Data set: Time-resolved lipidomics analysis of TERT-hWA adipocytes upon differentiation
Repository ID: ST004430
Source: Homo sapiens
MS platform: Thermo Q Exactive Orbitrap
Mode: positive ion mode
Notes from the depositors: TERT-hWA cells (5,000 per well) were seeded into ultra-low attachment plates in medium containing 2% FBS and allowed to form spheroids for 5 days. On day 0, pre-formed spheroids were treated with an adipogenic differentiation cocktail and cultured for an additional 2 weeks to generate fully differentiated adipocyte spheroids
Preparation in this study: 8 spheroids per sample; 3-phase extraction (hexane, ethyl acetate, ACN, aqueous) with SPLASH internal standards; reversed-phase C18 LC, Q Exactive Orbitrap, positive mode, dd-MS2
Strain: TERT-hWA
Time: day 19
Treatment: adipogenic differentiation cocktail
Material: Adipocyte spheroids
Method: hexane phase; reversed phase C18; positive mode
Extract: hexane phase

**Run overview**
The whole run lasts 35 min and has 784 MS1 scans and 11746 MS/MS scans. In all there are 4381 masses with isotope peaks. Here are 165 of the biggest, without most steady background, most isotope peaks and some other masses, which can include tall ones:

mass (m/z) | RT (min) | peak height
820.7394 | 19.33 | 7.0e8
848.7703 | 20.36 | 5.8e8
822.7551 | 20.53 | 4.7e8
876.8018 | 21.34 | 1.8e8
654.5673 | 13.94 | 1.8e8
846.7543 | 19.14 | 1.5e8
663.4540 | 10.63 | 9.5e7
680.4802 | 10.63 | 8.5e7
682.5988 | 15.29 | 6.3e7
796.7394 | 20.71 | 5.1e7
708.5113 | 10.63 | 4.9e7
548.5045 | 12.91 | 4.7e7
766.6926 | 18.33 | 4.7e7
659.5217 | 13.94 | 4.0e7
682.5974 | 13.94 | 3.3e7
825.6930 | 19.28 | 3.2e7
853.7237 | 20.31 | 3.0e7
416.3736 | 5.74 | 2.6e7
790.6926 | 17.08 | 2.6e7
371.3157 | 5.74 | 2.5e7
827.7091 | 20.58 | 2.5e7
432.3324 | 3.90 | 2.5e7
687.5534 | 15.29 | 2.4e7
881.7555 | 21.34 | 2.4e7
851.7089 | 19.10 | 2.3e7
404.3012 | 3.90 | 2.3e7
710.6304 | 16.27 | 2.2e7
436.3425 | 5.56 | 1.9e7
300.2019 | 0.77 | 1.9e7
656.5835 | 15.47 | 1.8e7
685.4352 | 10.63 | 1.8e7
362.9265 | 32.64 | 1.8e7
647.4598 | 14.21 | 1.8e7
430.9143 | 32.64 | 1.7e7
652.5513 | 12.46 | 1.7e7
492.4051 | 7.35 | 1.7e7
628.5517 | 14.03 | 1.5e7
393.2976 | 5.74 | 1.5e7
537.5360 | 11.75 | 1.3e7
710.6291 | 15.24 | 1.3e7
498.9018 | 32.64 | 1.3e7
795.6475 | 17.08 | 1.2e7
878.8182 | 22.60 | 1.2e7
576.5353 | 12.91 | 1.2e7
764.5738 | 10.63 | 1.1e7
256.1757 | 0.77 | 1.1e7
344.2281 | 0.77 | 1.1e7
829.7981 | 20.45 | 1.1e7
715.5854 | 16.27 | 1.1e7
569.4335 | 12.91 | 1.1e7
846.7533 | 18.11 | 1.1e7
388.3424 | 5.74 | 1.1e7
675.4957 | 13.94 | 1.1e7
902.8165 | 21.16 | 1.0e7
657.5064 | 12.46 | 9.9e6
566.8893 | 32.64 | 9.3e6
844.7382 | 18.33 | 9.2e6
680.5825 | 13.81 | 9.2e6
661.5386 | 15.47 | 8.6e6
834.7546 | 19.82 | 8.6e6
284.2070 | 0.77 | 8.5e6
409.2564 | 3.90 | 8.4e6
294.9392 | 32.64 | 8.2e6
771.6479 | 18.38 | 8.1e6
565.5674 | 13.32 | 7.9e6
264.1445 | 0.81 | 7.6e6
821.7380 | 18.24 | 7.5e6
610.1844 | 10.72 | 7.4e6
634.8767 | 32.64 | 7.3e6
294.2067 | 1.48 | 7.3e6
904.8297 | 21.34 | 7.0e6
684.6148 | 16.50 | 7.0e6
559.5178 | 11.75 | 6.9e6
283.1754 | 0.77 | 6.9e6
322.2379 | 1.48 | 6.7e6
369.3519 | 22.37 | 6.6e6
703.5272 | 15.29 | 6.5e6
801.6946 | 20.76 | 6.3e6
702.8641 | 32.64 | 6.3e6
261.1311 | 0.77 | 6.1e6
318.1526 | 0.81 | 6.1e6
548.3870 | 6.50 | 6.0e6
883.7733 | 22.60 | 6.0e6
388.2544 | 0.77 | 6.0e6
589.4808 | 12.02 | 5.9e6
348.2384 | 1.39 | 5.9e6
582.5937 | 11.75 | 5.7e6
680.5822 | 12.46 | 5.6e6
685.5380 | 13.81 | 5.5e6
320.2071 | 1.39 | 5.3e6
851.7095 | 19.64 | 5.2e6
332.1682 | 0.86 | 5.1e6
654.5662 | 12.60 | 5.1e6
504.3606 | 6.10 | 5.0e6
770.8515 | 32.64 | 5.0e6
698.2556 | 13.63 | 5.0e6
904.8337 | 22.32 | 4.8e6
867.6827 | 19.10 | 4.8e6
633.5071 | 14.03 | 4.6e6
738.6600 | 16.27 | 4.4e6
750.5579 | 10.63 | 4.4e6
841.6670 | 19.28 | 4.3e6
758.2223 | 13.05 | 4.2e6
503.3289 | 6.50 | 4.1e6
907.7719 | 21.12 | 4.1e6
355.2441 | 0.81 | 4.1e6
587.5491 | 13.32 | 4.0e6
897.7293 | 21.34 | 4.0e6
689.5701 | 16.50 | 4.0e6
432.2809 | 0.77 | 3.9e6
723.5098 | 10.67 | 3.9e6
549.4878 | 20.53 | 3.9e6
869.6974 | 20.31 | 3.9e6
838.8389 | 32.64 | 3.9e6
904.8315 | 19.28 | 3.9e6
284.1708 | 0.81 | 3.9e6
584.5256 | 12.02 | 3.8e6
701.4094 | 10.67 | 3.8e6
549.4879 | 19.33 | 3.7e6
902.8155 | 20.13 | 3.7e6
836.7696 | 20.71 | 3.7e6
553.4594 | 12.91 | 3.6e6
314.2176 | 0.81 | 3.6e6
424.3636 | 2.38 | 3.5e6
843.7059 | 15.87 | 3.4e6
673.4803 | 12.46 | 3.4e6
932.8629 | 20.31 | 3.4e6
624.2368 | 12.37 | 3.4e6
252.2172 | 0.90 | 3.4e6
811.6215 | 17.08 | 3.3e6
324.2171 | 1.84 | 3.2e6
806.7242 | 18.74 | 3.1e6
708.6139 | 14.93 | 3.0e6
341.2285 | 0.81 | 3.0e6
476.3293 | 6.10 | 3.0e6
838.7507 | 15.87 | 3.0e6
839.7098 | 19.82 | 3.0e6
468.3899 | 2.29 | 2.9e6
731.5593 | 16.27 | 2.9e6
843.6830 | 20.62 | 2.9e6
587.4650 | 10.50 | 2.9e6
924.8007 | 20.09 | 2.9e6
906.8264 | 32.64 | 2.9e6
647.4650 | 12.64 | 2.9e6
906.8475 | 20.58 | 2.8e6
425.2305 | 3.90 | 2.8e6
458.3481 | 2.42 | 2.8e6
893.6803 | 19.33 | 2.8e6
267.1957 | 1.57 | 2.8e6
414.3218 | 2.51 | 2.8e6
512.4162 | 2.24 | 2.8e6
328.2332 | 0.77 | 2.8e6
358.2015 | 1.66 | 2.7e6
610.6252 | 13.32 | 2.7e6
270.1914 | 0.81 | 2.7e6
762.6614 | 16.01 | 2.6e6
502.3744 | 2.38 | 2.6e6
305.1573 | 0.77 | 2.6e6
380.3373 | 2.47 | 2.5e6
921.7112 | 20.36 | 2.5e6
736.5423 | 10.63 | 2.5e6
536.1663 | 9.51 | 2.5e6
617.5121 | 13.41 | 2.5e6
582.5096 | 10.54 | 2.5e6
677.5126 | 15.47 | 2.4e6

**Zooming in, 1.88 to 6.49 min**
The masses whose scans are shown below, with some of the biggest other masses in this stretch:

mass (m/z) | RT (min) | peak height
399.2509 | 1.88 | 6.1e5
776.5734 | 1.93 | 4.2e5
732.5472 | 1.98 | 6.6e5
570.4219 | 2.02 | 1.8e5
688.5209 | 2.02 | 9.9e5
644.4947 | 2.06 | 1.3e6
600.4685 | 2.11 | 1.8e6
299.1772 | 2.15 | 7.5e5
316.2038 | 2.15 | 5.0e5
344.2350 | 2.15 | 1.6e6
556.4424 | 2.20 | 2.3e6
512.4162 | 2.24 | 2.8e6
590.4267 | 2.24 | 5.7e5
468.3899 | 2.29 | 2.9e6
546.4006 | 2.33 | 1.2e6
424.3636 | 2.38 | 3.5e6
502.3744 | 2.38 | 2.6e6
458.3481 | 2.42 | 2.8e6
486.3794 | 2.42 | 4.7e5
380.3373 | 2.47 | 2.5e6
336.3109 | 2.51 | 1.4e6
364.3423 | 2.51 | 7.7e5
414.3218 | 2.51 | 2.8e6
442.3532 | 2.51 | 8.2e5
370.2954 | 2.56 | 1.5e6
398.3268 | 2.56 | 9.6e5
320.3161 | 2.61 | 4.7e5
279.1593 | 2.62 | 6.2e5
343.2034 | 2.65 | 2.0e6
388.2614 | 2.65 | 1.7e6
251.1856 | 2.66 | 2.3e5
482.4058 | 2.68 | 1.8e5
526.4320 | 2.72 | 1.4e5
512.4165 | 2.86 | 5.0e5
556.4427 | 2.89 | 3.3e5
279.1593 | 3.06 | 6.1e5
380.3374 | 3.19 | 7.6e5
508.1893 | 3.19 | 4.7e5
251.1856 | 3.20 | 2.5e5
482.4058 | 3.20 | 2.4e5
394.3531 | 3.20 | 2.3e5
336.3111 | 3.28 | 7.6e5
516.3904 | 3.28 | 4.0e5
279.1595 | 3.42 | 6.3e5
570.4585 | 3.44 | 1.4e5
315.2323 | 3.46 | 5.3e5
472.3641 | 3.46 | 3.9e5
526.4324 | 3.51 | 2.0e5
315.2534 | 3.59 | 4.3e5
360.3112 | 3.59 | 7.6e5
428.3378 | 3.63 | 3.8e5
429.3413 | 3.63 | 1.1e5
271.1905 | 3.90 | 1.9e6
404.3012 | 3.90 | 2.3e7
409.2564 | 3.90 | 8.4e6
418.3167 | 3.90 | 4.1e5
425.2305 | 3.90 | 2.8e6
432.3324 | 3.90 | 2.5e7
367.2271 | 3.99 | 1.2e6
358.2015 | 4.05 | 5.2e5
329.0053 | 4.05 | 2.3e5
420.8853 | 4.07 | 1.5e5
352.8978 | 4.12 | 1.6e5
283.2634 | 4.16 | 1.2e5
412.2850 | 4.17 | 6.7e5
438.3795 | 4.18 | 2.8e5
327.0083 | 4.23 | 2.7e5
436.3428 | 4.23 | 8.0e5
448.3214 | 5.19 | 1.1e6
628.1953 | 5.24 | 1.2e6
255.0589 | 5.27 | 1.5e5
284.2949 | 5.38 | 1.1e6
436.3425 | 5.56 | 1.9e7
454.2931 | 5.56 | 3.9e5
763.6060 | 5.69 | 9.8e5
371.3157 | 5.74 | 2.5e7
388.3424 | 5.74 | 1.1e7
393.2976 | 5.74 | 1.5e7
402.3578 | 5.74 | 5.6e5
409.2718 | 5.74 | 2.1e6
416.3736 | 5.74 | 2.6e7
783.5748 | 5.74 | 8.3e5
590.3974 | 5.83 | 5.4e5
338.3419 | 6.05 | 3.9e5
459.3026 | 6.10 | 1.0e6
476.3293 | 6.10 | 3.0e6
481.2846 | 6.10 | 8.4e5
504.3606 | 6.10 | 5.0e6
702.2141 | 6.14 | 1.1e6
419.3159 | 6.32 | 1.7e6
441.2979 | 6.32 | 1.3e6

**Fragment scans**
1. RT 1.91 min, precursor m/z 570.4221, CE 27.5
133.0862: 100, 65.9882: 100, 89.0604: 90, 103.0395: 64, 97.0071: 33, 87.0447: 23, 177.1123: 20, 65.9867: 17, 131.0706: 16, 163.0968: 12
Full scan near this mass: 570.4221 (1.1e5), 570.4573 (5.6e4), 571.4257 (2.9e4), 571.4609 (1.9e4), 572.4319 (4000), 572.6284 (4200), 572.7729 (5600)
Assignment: C28H60NO10+; most likely C28H56O10 as [M+NH4]+. No structure assigned. Likely class: Carboxylic acids and derivatives. This scan alone may not settle the call.
Possible structures for C28H56O10 [M+NH4]+ (probability):
- CCCCCCCCCCCCOC(=O)COCCOCCOCCOCCOCCOCCOCCO (in silico) (0.10)
- CCCCCCCCCCCCOCCOCCOCCOCCOCCOCCOCCOCC(=O)O (0.05)
- none of these (0.85)
Peak formulas, by exact mass:
- 87.0447 = C4H7O2+
- 89.0604 = C4H9O2+
- 103.0395 = C4H7O3+
- 131.0706 = C6H11O3+
- 133.0862 = C6H13O3+
- 163.0968 = C7H15O4+
- 177.1123 = C8H17O4+

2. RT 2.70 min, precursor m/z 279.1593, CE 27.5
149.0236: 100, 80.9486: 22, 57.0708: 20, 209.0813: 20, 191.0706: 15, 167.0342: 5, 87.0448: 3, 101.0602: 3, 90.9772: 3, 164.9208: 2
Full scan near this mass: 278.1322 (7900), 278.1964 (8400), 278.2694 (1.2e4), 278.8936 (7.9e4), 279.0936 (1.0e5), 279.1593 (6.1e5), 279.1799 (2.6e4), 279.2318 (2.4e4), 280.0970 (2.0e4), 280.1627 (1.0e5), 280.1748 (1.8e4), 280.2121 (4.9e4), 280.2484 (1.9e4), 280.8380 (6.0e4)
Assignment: C16H23O4+; most likely C16H22O4 as [M+H]+. No structure assigned. Likely class: Benzene and substituted derivatives.
Possible structures for C16H22O4 [M+H]+ (probability):
- 2-O-pentan-2-yl 1-O-propyl benzene-1,2-dicarboxylate, CCCOC(=O)c1ccccc1C(=O)OC(C)CCC (0.06)
- Dibutyl phthalate, CCCCOC(=O)c1ccccc1C(=O)OCCCC (0.04)
- Diisobutyl phthalate, CC(C)COC(=O)c1ccccc1C(=O)OCC(C)C (0.03)
- none of these (0.87)
Peak formulas, by exact mass:
- 57.0708 = C4H9+
- 149.0236 = C8H5O3+
- 167.0342 = C8H7O4+
- 191.0706 = C11H11O3+
- 209.0813 = C11H13O4+

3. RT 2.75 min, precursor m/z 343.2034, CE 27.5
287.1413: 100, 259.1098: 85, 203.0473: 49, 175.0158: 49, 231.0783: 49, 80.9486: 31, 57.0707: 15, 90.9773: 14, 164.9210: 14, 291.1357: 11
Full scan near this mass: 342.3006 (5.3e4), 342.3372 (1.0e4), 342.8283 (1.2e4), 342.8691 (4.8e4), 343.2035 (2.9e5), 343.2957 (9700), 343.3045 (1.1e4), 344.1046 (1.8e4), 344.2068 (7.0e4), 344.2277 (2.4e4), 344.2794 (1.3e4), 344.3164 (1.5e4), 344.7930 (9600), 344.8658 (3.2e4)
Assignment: C18H32O4P+; most likely C18H31O4P as [M+H]+. No structure assigned.
Possible structures for C18H31O4P [M+H]+ (probability):
- (2,4-ditert-butylphenyl) diethyl phosphate, CCOP(=O)(OCC)Oc1ccc(C(C)(C)C)cc1C(C)(C)C (0.33)
- 2,6-ditert-butyl-4-diethoxyphosphorylphenol, CCOP(=O)(OCC)c1cc(C(C)(C)C)c(O)c(C(C)(C)C)c1 (0.13)
- none of these (0.54)
Peak formulas, by exact mass:
- 57.0707 = C4H9+
- 175.0158 = C6H8O4P+
- 203.0473 = C8H12O4P+
- 231.0783 = C10H16O4P+
- 259.1098 = C12H20O4P+
- 287.1413 = C14H24O4P+

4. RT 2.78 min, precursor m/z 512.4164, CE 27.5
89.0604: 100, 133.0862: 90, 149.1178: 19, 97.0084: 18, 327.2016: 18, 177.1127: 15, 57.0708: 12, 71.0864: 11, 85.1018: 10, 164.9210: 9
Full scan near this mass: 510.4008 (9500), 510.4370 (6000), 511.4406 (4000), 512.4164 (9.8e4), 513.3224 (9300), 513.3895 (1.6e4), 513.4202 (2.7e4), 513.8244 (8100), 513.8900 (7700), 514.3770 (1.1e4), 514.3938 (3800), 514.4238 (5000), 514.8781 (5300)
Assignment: C26H58NO8+; most likely C26H54O8 as [M+NH4]+. No structure assigned.
Possible structures for C26H54O8 [M+NH4]+ (probability):
- Dodecylheptaglycol, CCCCCCCCCCCCOCCOCCOCCOCCOCCOCCOCCO (0.32)
- CCCCCCCCCCC(C)OCCOCCOCCOCCOCCOCCOCCO (in silico) (0.04)
- none of these (0.64)
Peak formulas, by exact mass:
- 57.0708 = C4H9+
- 71.0864 = C5H11+
- 85.1018 = C6H13+
- 89.0604 = C4H9O2+
- 133.0862 = C6H13O3+
- 149.1178 = C7H17O3+
- 177.1127 = C8H17O4+
- 327.2016 = C14H31O8+

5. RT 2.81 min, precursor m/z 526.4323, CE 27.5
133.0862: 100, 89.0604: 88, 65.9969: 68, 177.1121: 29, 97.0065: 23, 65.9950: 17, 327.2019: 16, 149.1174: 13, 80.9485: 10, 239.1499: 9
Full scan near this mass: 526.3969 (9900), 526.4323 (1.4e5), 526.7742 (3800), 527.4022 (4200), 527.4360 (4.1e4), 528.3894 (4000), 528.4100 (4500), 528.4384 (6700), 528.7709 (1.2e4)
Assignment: The ion is C27H60NO8+.
Peak formulas, by exact mass:
- 149.1174 = C7H17O3+
- 239.1499 = C10H23O6+
- 327.2019 = C14H31O8+

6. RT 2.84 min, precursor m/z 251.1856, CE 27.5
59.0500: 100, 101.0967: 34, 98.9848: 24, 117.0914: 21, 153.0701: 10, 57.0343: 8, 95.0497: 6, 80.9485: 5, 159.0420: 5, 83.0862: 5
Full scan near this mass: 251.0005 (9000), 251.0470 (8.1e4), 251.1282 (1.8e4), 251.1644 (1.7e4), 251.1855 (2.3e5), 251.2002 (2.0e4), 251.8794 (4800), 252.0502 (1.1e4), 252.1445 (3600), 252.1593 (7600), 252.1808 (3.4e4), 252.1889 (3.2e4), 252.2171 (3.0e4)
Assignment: C12H27O5+; most likely C12H26O5 as [M+H]+. No structure assigned. Likely class: Organooxygen compounds.
Possible structures for C12H26O5 [M+H]+ (probability):
- Tetrapropylene glycol, CC(O)COC(C)COC(C)COC(C)CO (0.31)
- 1-[2-[2-(2-hydroxypropoxy)propoxy]propoxy]propan-2-ol, CC(O)COCC(C)OCC(C)OCC(C)O (0.06)
- 3-[3-[3-(3-hydroxypropoxy)propoxy]propoxy]propan-1-ol, OCCCOCCCOCCCOCCCO (0.05)
- CC(O)COC(C)COCC(C)OCC(C)O (0.03)
- none of these (0.55)
Peak formulas, by exact mass:
- 57.0343 = C3H5O+
- 59.0500 = C3H7O+
- 83.0862 = C6H11+
- 95.0497 = C6H7O+
- 101.0967 = C6H13O+
- 117.0914 = C6H13O2+

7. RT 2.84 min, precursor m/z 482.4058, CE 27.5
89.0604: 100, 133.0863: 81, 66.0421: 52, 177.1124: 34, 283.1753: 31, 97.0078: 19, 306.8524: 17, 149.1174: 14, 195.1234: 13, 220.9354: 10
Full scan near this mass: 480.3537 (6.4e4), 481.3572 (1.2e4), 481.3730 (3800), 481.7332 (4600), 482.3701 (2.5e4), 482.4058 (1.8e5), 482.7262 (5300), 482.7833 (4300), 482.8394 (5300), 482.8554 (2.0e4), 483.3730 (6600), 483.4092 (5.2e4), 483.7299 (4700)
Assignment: C25H56NO7+; most likely C25H52O7 as [M+NH4]+. No structure assigned.
Possible structures for C25H52O7 [M+NH4]+ (probability):
- CCCCCCCCCCCCCOCCOCCOCCOCCOCCOCCO (0.15)
- CCCCCCCCCCCC(C)OCCOCCOCCOCCOCCOCCO (in silico) (0.05)
- none of these (0.80)
Peak formulas, by exact mass:
- 149.1174 = C7H17O3+
- 195.1234 = C8H19O5+
- 283.1753 = C12H27O7+

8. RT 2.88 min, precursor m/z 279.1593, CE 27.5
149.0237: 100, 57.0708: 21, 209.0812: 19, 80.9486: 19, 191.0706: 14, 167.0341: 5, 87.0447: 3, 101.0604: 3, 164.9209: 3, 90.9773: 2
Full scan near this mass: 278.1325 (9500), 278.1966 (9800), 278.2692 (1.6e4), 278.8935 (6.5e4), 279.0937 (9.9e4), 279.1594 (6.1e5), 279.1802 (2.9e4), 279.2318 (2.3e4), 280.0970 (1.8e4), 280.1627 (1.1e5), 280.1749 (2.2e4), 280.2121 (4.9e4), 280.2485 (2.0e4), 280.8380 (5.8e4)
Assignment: C16H23O4+; most likely C16H22O4 as [M+H]+. No structure assigned. Likely class: Benzene and substituted derivatives.
Possible structures for C16H22O4 [M+H]+ (probability):
- 2-O-pentan-2-yl 1-O-propyl benzene-1,2-dicarboxylate, CCCOC(=O)c1ccccc1C(=O)OC(C)CCC (0.06)
- Dibutyl phthalate, CCCCOC(=O)c1ccccc1C(=O)OCCCC (0.04)
- Diisobutyl phthalate, CC(C)COC(=O)c1ccccc1C(=O)OCC(C)C (0.03)
- none of these (0.87)
Peak formulas, by exact mass:
- 57.0708 = C4H9+
- 149.0237 = C8H5O3+
- 167.0341 = C8H7O4+
- 191.0706 = C11H11O3+
- 209.0812 = C11H13O4+

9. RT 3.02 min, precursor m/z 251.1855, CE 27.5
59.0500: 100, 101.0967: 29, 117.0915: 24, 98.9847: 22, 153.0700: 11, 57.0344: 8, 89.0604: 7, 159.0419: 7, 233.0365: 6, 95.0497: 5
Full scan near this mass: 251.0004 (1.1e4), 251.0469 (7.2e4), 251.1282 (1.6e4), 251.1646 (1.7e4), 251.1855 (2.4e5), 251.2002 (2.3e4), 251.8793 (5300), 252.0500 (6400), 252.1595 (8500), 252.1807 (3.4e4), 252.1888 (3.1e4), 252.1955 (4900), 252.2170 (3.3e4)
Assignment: C12H27O5+; most likely C12H26O5 as [M+H]+. No structure assigned. Likely class: Organooxygen compounds.
Possible structures for C12H26O5 [M+H]+ (probability):
- Tetrapropylene glycol, CC(O)COC(C)COC(C)COC(C)CO (0.31)
- 1-[2-[2-(2-hydroxypropoxy)propoxy]propoxy]propan-2-ol, CC(O)COCC(C)OCC(C)OCC(C)O (0.06)
- 3-[3-[3-(3-hydroxypropoxy)propoxy]propoxy]propan-1-ol, OCCCOCCCOCCCOCCCO (0.05)
- CC(O)COC(C)COCC(C)OCC(C)O (0.03)
- none of these (0.55)
Peak formulas, by exact mass:
- 57.0344 = C3H5O+
- 59.0500 = C3H7O+
- 89.0604 = C4H9O2+
- 95.0497 = C6H7O+
- 101.0967 = C6H13O+
- 117.0915 = C6H13O2+

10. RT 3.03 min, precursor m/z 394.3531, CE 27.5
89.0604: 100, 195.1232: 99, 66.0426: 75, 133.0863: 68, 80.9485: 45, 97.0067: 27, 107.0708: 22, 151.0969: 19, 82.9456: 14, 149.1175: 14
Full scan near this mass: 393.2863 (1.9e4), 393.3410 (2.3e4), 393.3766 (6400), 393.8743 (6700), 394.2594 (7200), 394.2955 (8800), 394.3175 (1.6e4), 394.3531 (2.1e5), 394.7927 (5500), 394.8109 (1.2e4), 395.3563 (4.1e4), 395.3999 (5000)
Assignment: C21H48NO5+; most likely C21H44O5 as [M+NH4]+. No structure assigned. Likely class: Organooxygen compounds.
Possible structures for C21H44O5 [M+NH4]+ (probability):
- 2-[2-[2-(2-tridecoxyethoxy)ethoxy]ethoxy]ethanol, CCCCCCCCCCCCCOCCOCCOCCOCCO (0.13)
- 2-[2-[2-(2-tridecan-7-yloxyethoxy)ethoxy]ethoxy]ethanol, CCCCCCC(CCCCCC)OCCOCCOCCOCCO (0.06)
- CCCCCCCCCCCC(C)OCCOCCOCCOCCO (in silico) (0.04)
- none of these (0.77)
Peak formulas, by exact mass:
- 107.0708 = C4H11O3+
- 149.1175 = C7H17O3+
- 151.0969 = C6H15O4+
- 195.1232 = C8H19O5+

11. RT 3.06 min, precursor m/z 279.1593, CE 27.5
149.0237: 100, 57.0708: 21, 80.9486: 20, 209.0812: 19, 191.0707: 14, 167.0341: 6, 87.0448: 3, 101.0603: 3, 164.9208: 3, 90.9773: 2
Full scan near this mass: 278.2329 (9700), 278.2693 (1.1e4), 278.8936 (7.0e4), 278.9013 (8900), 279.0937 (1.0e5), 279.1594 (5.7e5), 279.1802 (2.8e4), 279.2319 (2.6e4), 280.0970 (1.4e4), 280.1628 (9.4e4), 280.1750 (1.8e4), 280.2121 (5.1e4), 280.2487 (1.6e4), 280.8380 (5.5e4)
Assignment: C16H23O4+; most likely C16H22O4 as [M+H]+. No structure assigned.
Possible structures for C16H22O4 [M+H]+ (probability):
- 2-O-pentan-2-yl 1-O-propyl benzene-1,2-dicarboxylate, CCCOC(=O)c1ccccc1C(=O)OC(C)CCC (0.06)
- Dibutyl phthalate, CCCCOC(=O)c1ccccc1C(=O)OCCCC (0.04)
- Diisobutyl phthalate, CC(C)COC(=O)c1ccccc1C(=O)OCC(C)C (0.03)
- none of these (0.87)
Peak formulas, by exact mass:
- 57.0708 = C4H9+
- 149.0237 = C8H5O3+
- 167.0341 = C8H7O4+
- 191.0707 = C11H11O3+
- 209.0812 = C11H13O4+

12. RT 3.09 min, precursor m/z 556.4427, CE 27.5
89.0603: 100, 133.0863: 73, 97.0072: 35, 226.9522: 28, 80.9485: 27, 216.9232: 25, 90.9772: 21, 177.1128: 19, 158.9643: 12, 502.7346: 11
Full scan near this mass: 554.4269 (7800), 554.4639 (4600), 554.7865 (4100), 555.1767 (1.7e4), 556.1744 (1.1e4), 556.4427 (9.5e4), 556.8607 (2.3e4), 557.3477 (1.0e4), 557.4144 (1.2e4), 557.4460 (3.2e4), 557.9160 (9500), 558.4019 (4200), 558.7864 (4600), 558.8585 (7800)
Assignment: C28H62NO9+; most likely C28H58O9 as [M+NH4]+. No structure assigned. Likely class: Organooxygen compounds.
Possible structures for C28H58O9 [M+NH4]+ (probability):
- Octaethylene glycol monododecyl ether, CCCCCCCCCCCCOCCOCCOCCOCCOCCOCCOCCOCCO (0.52)
- none of these (0.48)
Peak formulas, by exact mass:
- 89.0603 = C4H9O2+
- 133.0863 = C6H13O3+
- 177.1128 = C8H17O4+

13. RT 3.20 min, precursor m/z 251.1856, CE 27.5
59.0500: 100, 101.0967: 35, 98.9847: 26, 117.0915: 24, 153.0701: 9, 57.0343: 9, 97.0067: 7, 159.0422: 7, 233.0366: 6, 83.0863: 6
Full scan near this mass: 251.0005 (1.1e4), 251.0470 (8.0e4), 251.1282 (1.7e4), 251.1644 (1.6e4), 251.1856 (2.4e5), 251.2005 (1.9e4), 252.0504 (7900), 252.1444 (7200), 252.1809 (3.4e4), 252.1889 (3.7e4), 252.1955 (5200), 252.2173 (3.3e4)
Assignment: C12H27O5+; most likely C12H26O5 as [M+H]+. No structure assigned. Likely class: Organooxygen compounds.
Possible structures for C12H26O5 [M+H]+ (probability):
- Tetrapropylene glycol, CC(O)COC(C)COC(C)COC(C)CO (0.31)
- 1-[2-[2-(2-hydroxypropoxy)propoxy]propoxy]propan-2-ol, CC(O)COCC(C)OCC(C)OCC(C)O (0.06)
- 3-[3-[3-(3-hydroxypropoxy)propoxy]propoxy]propan-1-ol, OCCCOCCCOCCCOCCCO (0.05)
- CC(O)COC(C)COCC(C)OCC(C)O (0.03)
- none of these (0.55)
Peak formulas, by exact mass:
- 57.0343 = C3H5O+
- 59.0500 = C3H7O+
- 83.0863 = C6H11+
- 101.0967 = C6H13O+
- 117.0915 = C6H13O2+

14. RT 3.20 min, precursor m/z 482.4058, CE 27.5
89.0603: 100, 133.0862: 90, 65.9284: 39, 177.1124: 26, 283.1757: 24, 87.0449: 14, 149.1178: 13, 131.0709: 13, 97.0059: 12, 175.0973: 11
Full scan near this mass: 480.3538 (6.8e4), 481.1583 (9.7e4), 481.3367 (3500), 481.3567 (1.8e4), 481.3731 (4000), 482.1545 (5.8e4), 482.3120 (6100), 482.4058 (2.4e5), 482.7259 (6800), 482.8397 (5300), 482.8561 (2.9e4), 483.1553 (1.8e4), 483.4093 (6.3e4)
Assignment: C25H56NO7+; most likely C25H52O7 as [M+NH4]+. No structure assigned.
Possible structures for C25H52O7 [M+NH4]+ (probability):
- CCCCCCCCCCCCCOCCOCCOCCOCCOCCOCCO (0.24)
- CCCCCCCCCCCC(C)OCCOCCOCCOCCOCCOCCO (in silico) (0.05)
- none of these (0.71)
Peak formulas, by exact mass:
- 87.0449 = C4H7O2+
- 131.0709 = C6H11O3+
- 149.1178 = C7H17O3+
- 175.0973 = C8H15O4+
- 283.1757 = C12H27O7+

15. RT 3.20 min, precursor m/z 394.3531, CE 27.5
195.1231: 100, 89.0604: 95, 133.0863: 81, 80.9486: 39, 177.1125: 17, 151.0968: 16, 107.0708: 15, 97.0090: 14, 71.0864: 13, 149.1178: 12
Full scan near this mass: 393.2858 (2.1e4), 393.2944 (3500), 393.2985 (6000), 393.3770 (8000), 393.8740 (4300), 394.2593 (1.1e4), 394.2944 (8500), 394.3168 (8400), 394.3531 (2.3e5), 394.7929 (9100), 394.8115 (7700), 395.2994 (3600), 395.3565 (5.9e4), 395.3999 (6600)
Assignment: C21H48NO5+; most likely C21H44O5 as [M+NH4]+. No structure assigned. Likely class: Organooxygen compounds.
Possible structures for C21H44O5 [M+NH4]+ (probability):
- 2-[2-[2-(2-tridecoxyethoxy)ethoxy]ethoxy]ethanol, CCCCCCCCCCCCCOCCOCCOCCOCCO (0.23)
- CCCCCCCCCCCC(C)OCCOCCOCCOCCO (in silico) (0.04)
- none of these (0.73)
Peak formulas, by exact mass:
- 71.0864 = C5H11+
- 107.0708 = C4H11O3+
- 149.1178 = C7H17O3+
- 151.0968 = C6H15O4+
- 195.1231 = C8H19O5+

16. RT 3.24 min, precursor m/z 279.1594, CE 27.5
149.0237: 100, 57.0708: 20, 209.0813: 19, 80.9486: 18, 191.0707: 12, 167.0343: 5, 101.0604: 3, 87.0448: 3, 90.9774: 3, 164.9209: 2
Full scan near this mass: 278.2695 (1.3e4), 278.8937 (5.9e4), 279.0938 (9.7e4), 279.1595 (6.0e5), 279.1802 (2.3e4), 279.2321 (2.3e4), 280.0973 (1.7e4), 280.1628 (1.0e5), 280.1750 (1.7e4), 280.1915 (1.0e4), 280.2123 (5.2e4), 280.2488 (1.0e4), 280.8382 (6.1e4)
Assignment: C16H23O4+; most likely C16H22O4 as [M+H]+. No structure assigned. Likely class: Benzene and substituted derivatives.
Possible structures for C16H22O4 [M+H]+ (probability):
- 2-O-pentan-2-yl 1-O-propyl benzene-1,2-dicarboxylate, CCCOC(=O)c1ccccc1C(=O)OC(C)CCC (0.06)
- Dibutyl phthalate, CCCCOC(=O)c1ccccc1C(=O)OCCCC (0.04)
- Diisobutyl phthalate, CC(C)COC(=O)c1ccccc1C(=O)OCC(C)C (0.03)
- none of these (0.87)
Peak formulas, by exact mass:
- 57.0708 = C4H9+
- 149.0237 = C8H5O3+
- 167.0343 = C8H7O4+
- 191.0707 = C11H11O3+
- 209.0813 = C11H13O4+

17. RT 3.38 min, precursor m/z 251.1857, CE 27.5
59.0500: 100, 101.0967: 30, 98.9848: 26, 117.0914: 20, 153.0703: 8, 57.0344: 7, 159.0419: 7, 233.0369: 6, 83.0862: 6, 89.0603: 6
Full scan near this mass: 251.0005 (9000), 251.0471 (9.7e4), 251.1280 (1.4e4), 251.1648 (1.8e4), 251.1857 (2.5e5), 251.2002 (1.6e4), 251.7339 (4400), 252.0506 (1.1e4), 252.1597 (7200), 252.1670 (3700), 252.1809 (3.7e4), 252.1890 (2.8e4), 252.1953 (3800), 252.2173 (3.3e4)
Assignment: C12H27O5+; most likely C12H26O5 as [M+H]+. No structure assigned. Likely class: Organooxygen compounds.
Possible structures for C12H26O5 [M+H]+ (probability):
- Tetrapropylene glycol, CC(O)COC(C)COC(C)COC(C)CO (0.31)
- 1-[2-[2-(2-hydroxypropoxy)propoxy]propoxy]propan-2-ol, CC(O)COCC(C)OCC(C)OCC(C)O (0.06)
- 3-[3-[3-(3-hydroxypropoxy)propoxy]propoxy]propan-1-ol, OCCCOCCCOCCCOCCCO (0.05)
- CC(O)COC(C)COCC(C)OCC(C)O (0.03)
- none of these (0.55)
Peak formulas, by exact mass:
- 57.0344 = C3H5O+
- 59.0500 = C3H7O+
- 83.0862 = C6H11+
- 89.0603 = C4H9O2+
- 101.0967 = C6H13O+
- 117.0914 = C6H13O2+

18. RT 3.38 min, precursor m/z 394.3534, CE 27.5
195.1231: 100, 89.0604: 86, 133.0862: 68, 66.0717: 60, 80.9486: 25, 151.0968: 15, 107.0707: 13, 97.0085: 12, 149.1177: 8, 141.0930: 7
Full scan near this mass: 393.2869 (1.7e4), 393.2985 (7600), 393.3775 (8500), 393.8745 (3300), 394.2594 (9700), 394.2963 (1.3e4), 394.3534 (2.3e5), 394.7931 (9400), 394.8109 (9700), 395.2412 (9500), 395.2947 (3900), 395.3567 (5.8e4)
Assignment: C21H48NO5+; most likely C21H44O5 as [M+NH4]+. No structure assigned.
Possible structures for C21H44O5 [M+NH4]+ (probability):
- 2-[2-[2-(2-tridecoxyethoxy)ethoxy]ethoxy]ethanol, CCCCCCCCCCCCCOCCOCCOCCOCCO (0.26)
- CCCCCCCCCCCC(C)OCCOCCOCCOCCO (in silico) (0.04)
- none of these (0.70)
Peak formulas, by exact mass:
- 107.0707 = C4H11O3+
- 149.1177 = C7H17O3+
- 151.0968 = C6H15O4+
- 195.1231 = C8H19O5+

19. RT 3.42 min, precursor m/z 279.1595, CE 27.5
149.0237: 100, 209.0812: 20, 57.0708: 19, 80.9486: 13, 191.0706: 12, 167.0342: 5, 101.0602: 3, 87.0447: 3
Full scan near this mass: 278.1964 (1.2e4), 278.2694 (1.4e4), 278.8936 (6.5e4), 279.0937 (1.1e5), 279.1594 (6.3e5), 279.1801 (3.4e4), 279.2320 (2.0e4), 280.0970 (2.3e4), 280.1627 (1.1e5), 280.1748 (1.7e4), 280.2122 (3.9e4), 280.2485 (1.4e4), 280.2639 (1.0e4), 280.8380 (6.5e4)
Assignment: C16H23O4+; most likely C16H22O4 as [M+H]+. No structure assigned. Likely class: Benzene and substituted derivatives.
Possible structures for C16H22O4 [M+H]+ (probability):
- 2-O-pentan-2-yl 1-O-propyl benzene-1,2-dicarboxylate, CCCOC(=O)c1ccccc1C(=O)OC(C)CCC (0.06)
- Dibutyl phthalate, CCCCOC(=O)c1ccccc1C(=O)OCCCC (0.04)
- Diisobutyl phthalate, CC(C)COC(=O)c1ccccc1C(=O)OCC(C)C (0.03)
- none of these (0.87)
Peak formulas, by exact mass:
- 57.0708 = C4H9+
- 149.0237 = C8H5O3+
- 167.0342 = C8H7O4+
- 191.0706 = C11H11O3+
- 209.0812 = C11H13O4+

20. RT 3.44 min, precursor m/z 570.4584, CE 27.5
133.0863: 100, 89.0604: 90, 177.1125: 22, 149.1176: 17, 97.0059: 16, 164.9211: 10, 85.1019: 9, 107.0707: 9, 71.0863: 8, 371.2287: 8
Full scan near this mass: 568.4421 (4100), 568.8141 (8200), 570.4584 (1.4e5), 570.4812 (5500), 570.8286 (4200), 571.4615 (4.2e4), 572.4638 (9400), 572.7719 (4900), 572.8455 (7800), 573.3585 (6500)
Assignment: C29H64NO9+; most likely C29H60O9 as [M+NH4]+. No structure assigned. Likely class: Organooxygen compounds.
Possible structures for C29H60O9 [M+NH4]+ (probability):
- CCCCCCCCCCCCCOCCOCCOCCOCCOCCOCCOCCOCCO (0.18)
- CCCCCCCCCCCC(C)OCCOCCOCCOCCOCCOCCOCCOCCO (0.10)
- CCCCCCCCCCOCCOCCOCCOCCOCCOCCOCCOCCOC(C)C (0.05)
- CC(C)CCCCCCCCCCOCCOCCOCCOCCOCCOCCOCCOCCO (0.03)
- none of these (0.64)
Peak formulas, by exact mass:
- 71.0863 = C5H11+
- 85.1019 = C6H13+
- 89.0604 = C4H9O2+
- 107.0707 = C4H11O3+
- 133.0863 = C6H13O3+
- 149.1176 = C7H17O3+
- 177.1125 = C8H17O4+
- 371.2287 = C16H35O9+

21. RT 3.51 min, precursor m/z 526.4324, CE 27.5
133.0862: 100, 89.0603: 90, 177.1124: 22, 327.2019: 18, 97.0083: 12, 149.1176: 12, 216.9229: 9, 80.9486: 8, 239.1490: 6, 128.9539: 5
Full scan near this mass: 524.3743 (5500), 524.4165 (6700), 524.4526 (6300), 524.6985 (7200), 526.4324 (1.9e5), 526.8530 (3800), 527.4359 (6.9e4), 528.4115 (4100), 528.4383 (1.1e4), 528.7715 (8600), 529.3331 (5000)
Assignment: C27H60NO8+; most likely C27H56O8 as [M+NH4]+. No structure assigned.
Possible structures for C27H56O8 [M+NH4]+ (probability):
- CCCCCCCCCCCCCOCCOCCOCCOCCOCCOCCOCCO (0.27)
- CC(C)CCCCCCCCCCOCCOCCOCCOCCOCCOCCOCCO (0.07)
- CCCCCCCCCCCC(C)OCCOCCOCCOCCOCCOCCOCCO (in silico) (0.04)
- none of these (0.62)
Peak formulas, by exact mass:
- 149.1176 = C7H17O3+
- 239.1490 = C10H23O6+
- 327.2019 = C14H31O8+

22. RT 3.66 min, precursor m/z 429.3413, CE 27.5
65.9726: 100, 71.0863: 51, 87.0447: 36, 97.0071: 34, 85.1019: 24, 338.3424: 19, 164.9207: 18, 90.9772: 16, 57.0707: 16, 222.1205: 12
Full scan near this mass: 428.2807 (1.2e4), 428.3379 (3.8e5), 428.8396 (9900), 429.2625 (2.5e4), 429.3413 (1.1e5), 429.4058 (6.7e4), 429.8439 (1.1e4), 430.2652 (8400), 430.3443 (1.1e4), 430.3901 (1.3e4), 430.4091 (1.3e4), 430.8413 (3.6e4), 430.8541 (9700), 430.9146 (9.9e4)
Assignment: The ion is C24H46NO5+. What was isolated is the M+1 isotope of that ion.

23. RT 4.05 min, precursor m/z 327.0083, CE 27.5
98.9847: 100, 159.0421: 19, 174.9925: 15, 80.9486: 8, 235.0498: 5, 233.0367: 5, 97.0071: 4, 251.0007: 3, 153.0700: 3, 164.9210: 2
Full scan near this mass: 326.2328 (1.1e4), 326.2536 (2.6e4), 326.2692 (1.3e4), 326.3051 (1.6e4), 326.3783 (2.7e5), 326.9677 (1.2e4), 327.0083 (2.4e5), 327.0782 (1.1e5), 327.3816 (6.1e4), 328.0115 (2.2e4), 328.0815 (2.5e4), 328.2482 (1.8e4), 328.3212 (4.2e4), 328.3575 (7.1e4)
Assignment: Ion formula probably C9H19Cl3O4P+.

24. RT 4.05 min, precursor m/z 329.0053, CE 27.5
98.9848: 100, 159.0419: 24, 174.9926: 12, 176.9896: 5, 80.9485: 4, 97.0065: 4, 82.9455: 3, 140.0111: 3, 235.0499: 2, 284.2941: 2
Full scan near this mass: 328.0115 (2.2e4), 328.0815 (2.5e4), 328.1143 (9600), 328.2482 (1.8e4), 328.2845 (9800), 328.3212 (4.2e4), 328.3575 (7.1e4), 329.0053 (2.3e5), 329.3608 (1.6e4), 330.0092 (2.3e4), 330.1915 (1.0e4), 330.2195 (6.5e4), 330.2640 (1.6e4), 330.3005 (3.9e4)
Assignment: Ion formula probably C9H19Cl3O4P+. What was isolated is the M+2 isotope of that ion.

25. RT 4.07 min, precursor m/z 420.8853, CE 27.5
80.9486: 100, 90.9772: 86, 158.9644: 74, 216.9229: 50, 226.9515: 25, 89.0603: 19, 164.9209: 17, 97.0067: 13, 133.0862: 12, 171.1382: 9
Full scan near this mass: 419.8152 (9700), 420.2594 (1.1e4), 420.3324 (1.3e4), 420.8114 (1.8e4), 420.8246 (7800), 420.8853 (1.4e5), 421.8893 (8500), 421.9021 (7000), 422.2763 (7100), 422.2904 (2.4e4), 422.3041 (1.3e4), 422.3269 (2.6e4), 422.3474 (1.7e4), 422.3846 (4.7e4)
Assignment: Likely inorganic or metal-containing ion.

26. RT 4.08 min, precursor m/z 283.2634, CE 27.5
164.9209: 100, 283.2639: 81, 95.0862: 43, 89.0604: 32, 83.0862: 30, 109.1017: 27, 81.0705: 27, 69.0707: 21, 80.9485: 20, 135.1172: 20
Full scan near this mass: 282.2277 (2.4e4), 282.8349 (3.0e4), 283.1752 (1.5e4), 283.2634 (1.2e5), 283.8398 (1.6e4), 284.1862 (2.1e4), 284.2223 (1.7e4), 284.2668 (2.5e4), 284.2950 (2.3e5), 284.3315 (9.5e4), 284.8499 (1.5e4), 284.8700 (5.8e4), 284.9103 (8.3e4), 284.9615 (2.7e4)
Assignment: C18H35O2+; most likely C18H34O2 as [M+H]+. No structure assigned.
Peak formulas, by exact mass:
- 69.0707 = C5H9+
- 81.0705 = C6H9+
- 83.0862 = C6H11+
- 95.0862 = C7H11+
- 109.1017 = C8H13+
- 135.1172 = C10H15+
- 283.2639 = precursor

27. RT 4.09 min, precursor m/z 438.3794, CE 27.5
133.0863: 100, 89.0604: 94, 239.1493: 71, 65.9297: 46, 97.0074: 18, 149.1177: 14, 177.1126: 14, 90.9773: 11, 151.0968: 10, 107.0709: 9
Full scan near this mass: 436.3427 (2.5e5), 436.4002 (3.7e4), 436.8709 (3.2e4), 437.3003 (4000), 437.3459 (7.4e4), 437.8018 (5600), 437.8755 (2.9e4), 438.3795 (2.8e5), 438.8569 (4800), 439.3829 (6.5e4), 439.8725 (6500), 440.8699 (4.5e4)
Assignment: C23H52NO6+; most likely C23H48O6 as [M+NH4]+. No structure assigned. Likely class: Organooxygen compounds.
Possible structures for C23H48O6 [M+NH4]+ (probability):
- 2-[2-[2-[2-(2-tridecoxyethoxy)ethoxy]ethoxy]ethoxy]ethanol, CCCCCCCCCCCCCOCCOCCOCCOCCOCCO (0.15)
- CCCCCCCCCCCC(C)OCCOCCOCCOCCOCCO (in silico) (0.08)
- none of these (0.77)
Peak formulas, by exact mass:
- 107.0709 = C4H11O3+
- 149.1177 = C7H17O3+
- 151.0968 = C6H15O4+
- 239.1493 = C10H23O6+

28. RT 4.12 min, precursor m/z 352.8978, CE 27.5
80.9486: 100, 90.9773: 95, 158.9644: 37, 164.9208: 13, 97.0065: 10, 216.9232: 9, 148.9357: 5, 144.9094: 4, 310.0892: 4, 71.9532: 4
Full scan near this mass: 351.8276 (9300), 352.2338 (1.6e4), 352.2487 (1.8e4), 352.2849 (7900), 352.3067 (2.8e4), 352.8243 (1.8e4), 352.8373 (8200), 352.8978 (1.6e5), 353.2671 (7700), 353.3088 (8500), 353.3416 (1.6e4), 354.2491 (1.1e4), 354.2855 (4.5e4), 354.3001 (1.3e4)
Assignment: Likely inorganic or metal-containing ion.

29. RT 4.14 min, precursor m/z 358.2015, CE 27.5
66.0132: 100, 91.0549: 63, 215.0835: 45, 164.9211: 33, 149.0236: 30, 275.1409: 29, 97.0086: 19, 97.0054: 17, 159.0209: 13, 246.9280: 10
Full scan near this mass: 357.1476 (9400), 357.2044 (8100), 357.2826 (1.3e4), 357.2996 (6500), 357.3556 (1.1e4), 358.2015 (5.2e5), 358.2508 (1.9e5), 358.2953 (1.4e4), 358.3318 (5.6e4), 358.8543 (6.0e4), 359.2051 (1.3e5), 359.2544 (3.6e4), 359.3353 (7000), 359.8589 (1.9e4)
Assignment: Ion formula probably C21H28NO4+. This scan alone may not settle the call. Some main peaks are unassigned, so the spectrum may be mixed.

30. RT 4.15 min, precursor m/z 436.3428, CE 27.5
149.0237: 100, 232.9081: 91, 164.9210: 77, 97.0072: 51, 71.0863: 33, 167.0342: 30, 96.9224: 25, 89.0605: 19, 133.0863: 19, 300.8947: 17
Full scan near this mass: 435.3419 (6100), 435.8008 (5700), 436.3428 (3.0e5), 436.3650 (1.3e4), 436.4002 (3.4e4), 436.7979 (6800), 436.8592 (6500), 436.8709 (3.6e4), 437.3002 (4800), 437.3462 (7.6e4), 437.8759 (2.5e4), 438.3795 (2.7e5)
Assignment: Ion formula probably C26H46NO4+. This scan alone may not settle the call. Some main peaks are unassigned, so the spectrum may be mixed.

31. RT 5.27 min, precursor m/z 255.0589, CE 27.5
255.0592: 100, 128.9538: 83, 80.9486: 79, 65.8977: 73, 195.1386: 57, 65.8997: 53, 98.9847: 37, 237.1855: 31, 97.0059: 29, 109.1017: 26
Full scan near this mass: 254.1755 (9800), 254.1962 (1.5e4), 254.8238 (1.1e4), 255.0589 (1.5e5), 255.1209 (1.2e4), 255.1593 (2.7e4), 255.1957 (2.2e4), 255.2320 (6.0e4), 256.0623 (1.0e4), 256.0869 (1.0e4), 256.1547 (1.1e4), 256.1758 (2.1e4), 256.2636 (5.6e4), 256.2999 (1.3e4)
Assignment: No annotation.

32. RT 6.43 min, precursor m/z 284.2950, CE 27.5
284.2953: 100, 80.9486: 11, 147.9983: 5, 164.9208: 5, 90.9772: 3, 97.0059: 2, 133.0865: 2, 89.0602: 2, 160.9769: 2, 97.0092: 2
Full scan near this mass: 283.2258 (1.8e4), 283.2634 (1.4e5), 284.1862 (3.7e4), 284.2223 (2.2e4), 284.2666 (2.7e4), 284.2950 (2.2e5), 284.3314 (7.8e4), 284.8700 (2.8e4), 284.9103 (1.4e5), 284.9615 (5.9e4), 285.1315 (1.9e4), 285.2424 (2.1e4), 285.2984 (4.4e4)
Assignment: Ion formula probably C18H38NO+. The call may need more than this one scan. The spectrum may be mixed.

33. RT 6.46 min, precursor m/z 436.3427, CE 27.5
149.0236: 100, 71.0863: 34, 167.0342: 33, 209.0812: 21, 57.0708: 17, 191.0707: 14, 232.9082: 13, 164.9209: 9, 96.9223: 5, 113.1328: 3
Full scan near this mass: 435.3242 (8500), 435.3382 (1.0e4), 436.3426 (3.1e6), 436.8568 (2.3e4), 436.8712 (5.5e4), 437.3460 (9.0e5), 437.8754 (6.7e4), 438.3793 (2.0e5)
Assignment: [M+NH4]+ of C26H42O4; a weak lead is Diisononyl phthalate, CC(C)CCCCCCOC(=O)c1ccccc1C(=O)OCCCCCCC(C)C or something close to it.
Possible structures for C26H42O4 [M+NH4]+ (probability):
- Diisononyl phthalate, CC(C)CCCCCCOC(=O)c1ccccc1C(=O)OCCCCCCC(C)C (0.27)
- 3-O-pentadecyl 1-O-propyl benzene-1,3-dicarboxylate, CCCCCCCCCCCCCCCOC(=O)c1cccc(C(=O)OCCC)c1 (0.03)
- Dinonyl phthalate, CCCCCCCCCOC(=O)c1ccccc1C(=O)OCCCCCCCCC (0.03)
- Octyl decyl phthalate, CCCCCCCCCCOC(=O)c1ccccc1C(=O)OCCCCCCCC (0.03)
- none of these (0.64)
Peak formulas, by exact mass:
- 57.0708 = C4H9+
- 71.0863 = C5H11+
- 149.0236 = C8H5O3+
- 167.0342 = C8H7O4+
- 191.0707 = C11H11O3+
- 209.0812 = C11H13O4+

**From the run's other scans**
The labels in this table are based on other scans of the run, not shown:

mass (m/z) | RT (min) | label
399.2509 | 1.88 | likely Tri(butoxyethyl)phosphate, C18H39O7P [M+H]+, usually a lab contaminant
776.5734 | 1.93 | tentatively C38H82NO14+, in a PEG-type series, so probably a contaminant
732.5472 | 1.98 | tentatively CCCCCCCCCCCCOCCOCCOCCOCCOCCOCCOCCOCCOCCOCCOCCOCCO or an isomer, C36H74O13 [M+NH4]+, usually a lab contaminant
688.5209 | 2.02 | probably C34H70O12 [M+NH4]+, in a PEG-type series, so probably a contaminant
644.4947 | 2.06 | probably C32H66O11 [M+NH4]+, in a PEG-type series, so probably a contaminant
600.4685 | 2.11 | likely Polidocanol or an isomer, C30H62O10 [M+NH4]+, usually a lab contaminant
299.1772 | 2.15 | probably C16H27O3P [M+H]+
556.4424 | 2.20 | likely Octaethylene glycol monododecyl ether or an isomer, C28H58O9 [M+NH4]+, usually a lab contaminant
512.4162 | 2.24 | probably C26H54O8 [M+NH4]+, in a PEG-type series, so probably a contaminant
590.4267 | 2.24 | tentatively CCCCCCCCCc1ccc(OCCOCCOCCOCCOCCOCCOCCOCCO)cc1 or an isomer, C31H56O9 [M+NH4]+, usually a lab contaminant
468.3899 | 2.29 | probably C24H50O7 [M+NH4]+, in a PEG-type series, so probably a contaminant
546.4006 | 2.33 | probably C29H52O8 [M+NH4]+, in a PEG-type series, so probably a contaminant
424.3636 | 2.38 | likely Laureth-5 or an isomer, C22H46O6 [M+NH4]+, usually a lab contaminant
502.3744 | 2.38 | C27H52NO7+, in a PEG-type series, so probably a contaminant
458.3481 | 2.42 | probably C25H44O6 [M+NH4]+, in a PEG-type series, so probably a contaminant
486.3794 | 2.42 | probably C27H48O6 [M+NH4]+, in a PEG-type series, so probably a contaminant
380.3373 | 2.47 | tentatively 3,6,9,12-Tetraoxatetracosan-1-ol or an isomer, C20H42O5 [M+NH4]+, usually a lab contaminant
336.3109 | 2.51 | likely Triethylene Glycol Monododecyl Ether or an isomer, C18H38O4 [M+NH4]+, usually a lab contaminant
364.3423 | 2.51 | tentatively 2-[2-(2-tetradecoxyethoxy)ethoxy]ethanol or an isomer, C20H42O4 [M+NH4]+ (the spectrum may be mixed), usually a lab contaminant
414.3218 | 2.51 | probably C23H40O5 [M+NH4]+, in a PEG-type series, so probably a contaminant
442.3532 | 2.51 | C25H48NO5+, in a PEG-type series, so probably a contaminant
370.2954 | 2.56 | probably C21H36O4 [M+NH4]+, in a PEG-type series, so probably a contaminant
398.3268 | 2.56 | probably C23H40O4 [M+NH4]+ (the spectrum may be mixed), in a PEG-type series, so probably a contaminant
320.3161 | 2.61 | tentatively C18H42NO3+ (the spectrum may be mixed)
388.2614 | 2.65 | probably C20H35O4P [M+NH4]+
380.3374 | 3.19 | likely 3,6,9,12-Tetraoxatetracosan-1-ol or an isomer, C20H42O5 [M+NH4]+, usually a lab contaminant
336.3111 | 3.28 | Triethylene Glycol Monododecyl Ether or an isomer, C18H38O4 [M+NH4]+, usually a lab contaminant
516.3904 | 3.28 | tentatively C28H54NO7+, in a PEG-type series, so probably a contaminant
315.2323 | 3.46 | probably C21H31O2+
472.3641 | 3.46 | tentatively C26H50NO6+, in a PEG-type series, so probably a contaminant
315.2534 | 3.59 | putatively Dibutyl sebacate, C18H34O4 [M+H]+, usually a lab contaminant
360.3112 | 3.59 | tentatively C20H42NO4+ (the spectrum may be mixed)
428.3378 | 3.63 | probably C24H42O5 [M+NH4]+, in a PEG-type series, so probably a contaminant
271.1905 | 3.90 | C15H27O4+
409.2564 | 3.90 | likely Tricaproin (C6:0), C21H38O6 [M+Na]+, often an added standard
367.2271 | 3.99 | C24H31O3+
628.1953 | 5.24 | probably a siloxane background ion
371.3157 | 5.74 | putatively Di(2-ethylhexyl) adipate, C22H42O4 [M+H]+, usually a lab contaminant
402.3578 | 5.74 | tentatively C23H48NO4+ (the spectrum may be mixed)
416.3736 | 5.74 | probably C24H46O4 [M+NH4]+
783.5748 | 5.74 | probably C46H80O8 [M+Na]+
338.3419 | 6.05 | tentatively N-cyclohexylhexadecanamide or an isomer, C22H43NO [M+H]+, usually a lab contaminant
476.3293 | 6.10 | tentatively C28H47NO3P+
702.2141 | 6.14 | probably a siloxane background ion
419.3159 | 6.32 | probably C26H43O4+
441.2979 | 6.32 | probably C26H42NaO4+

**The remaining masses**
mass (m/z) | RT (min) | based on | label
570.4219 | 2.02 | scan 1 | probably C28H56O10 [M+NH4]+, in a PEG-type series, so probably a contaminant
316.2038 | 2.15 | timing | probably [M+NH4]+ of the molecule that gives 299.1772 (C16H27O3P)
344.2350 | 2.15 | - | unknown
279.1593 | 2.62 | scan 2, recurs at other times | probably C16H22O4 [M+H]+ (perhaps background, or a peak's tail)
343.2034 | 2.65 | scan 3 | probably C18H31O4P [M+H]+
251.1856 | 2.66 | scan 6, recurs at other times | probably C12H26O5 [M+H]+ (perhaps background, or a peak's tail)
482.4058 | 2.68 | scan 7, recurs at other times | probably C25H52O7 [M+NH4]+ (perhaps background, or a peak's tail)
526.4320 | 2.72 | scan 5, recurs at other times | C27H60NO8+ (perhaps background, or a peak's tail)
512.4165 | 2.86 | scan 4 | probably C26H54O8 [M+NH4]+
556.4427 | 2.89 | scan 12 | probably C28H58O9 [M+NH4]+
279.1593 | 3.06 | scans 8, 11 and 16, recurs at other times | probably C16H22O4 [M+H]+ (perhaps background, or a peak's tail)
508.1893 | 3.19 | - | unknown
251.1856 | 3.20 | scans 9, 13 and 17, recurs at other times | probably C12H26O5 [M+H]+ (perhaps background, or a peak's tail)
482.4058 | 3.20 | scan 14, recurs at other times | probably C25H52O7 [M+NH4]+ (perhaps background, or a peak's tail)
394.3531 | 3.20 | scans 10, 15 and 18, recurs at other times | probably C21H44O5 [M+NH4]+ (perhaps background, or a peak's tail)
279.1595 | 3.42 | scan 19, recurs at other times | probably C16H22O4 [M+H]+ (perhaps background, or a peak's tail)
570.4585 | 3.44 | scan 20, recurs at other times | probably C29H60O9 [M+NH4]+ (perhaps background, or a peak's tail)
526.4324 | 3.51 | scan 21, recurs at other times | probably C27H56O8 [M+NH4]+ (perhaps background, or a peak's tail)
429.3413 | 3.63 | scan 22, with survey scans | probably an isotope peak of 428.3378
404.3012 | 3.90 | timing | probably [M+NH4]+ of the molecule that gives 409.2564 (likely Tricaproin (C6:0)), often an added standard
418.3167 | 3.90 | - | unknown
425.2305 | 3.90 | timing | probably [M+K]+ of the molecule that gives 409.2564 (likely Tricaproin (C6:0)), often an added standard
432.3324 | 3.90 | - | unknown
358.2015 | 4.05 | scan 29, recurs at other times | tentatively C21H28NO4+ (the spectrum may be mixed) (perhaps background, or a peak's tail)
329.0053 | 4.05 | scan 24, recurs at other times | perhaps an isotope peak of C9H19Cl3O4P+ (perhaps background, or a peak's tail)
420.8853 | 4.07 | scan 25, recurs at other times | probably an inorganic or metal-containing ion (perhaps background, or a peak's tail)
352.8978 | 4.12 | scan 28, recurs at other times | probably an inorganic or metal-containing ion (perhaps background, or a peak's tail)
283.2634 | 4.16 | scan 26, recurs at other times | probably C18H34O2 [M+H]+ (perhaps background, or a peak's tail)
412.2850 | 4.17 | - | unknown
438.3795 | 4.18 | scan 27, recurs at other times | probably C23H48O6 [M+NH4]+ (perhaps background, or a peak's tail)
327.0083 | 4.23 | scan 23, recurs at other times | tentatively C9H19Cl3O4P+ (perhaps background, or a peak's tail)
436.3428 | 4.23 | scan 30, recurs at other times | tentatively C26H46NO4+ (the spectrum may be mixed) (perhaps background, or a peak's tail)
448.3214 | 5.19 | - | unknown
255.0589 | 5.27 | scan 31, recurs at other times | unknown (perhaps background, or a peak's tail)
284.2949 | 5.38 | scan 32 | tentatively C18H38NO+ (the spectrum may be mixed)
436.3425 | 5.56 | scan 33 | tentatively Diisononyl phthalate or an isomer, C26H42O4 [M+NH4]+, usually a lab contaminant
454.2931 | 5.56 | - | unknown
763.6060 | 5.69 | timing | probably [2M+Na]+ of the molecule that gives 371.3157 (putatively Di(2-ethylhexyl) adipate), usually a lab contaminant
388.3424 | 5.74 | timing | probably [M+NH4]+ of the molecule that gives 371.3157 (putatively Di(2-ethylhexyl) adipate), usually a lab contaminant
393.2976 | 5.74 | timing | probably [M+Na]+ of the molecule that gives 371.3157 (putatively Di(2-ethylhexyl) adipate), usually a lab contaminant
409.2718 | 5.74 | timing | probably [M+K]+ of the molecule that gives 371.3157 (putatively Di(2-ethylhexyl) adipate), usually a lab contaminant
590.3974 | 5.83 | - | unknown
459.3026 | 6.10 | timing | probably [M+H]+ of the molecule that gives 476.3293 (tentatively C28H43O3P)
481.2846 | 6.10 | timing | probably [M+Na]+ of the molecule that gives 476.3293 (tentatively C28H43O3P)
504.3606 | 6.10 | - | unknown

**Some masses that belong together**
- At 2.15 min, 2 masses probably come from one molecule, C16H27O3P: 299.1772 [M+H]+ and 316.2038 [M+NH4]+.
- At 3.90 min, 3 masses probably come from one molecule, likely Tricaproin (C6:0) (C21H38O6), often an added standard: 409.2564 [M+Na]+, 404.3012 [M+NH4]+ and 425.2305 [M+K]+.
- At 5.74 min, 5 masses probably come from one molecule, putatively Di(2-ethylhexyl) adipate (C22H42O4), usually a lab contaminant: 371.3157 [M+H]+, 393.2976 [M+Na]+, 388.3424 [M+NH4]+, 409.2718 [M+K]+ and 763.6060 [2M+Na]+.
- At 6.10 min, 3 masses probably come from one molecule, C28H43O3P: 476.3293 [M+NH4]+, 459.3026 [M+H]+ and 481.2846 [M+Na]+.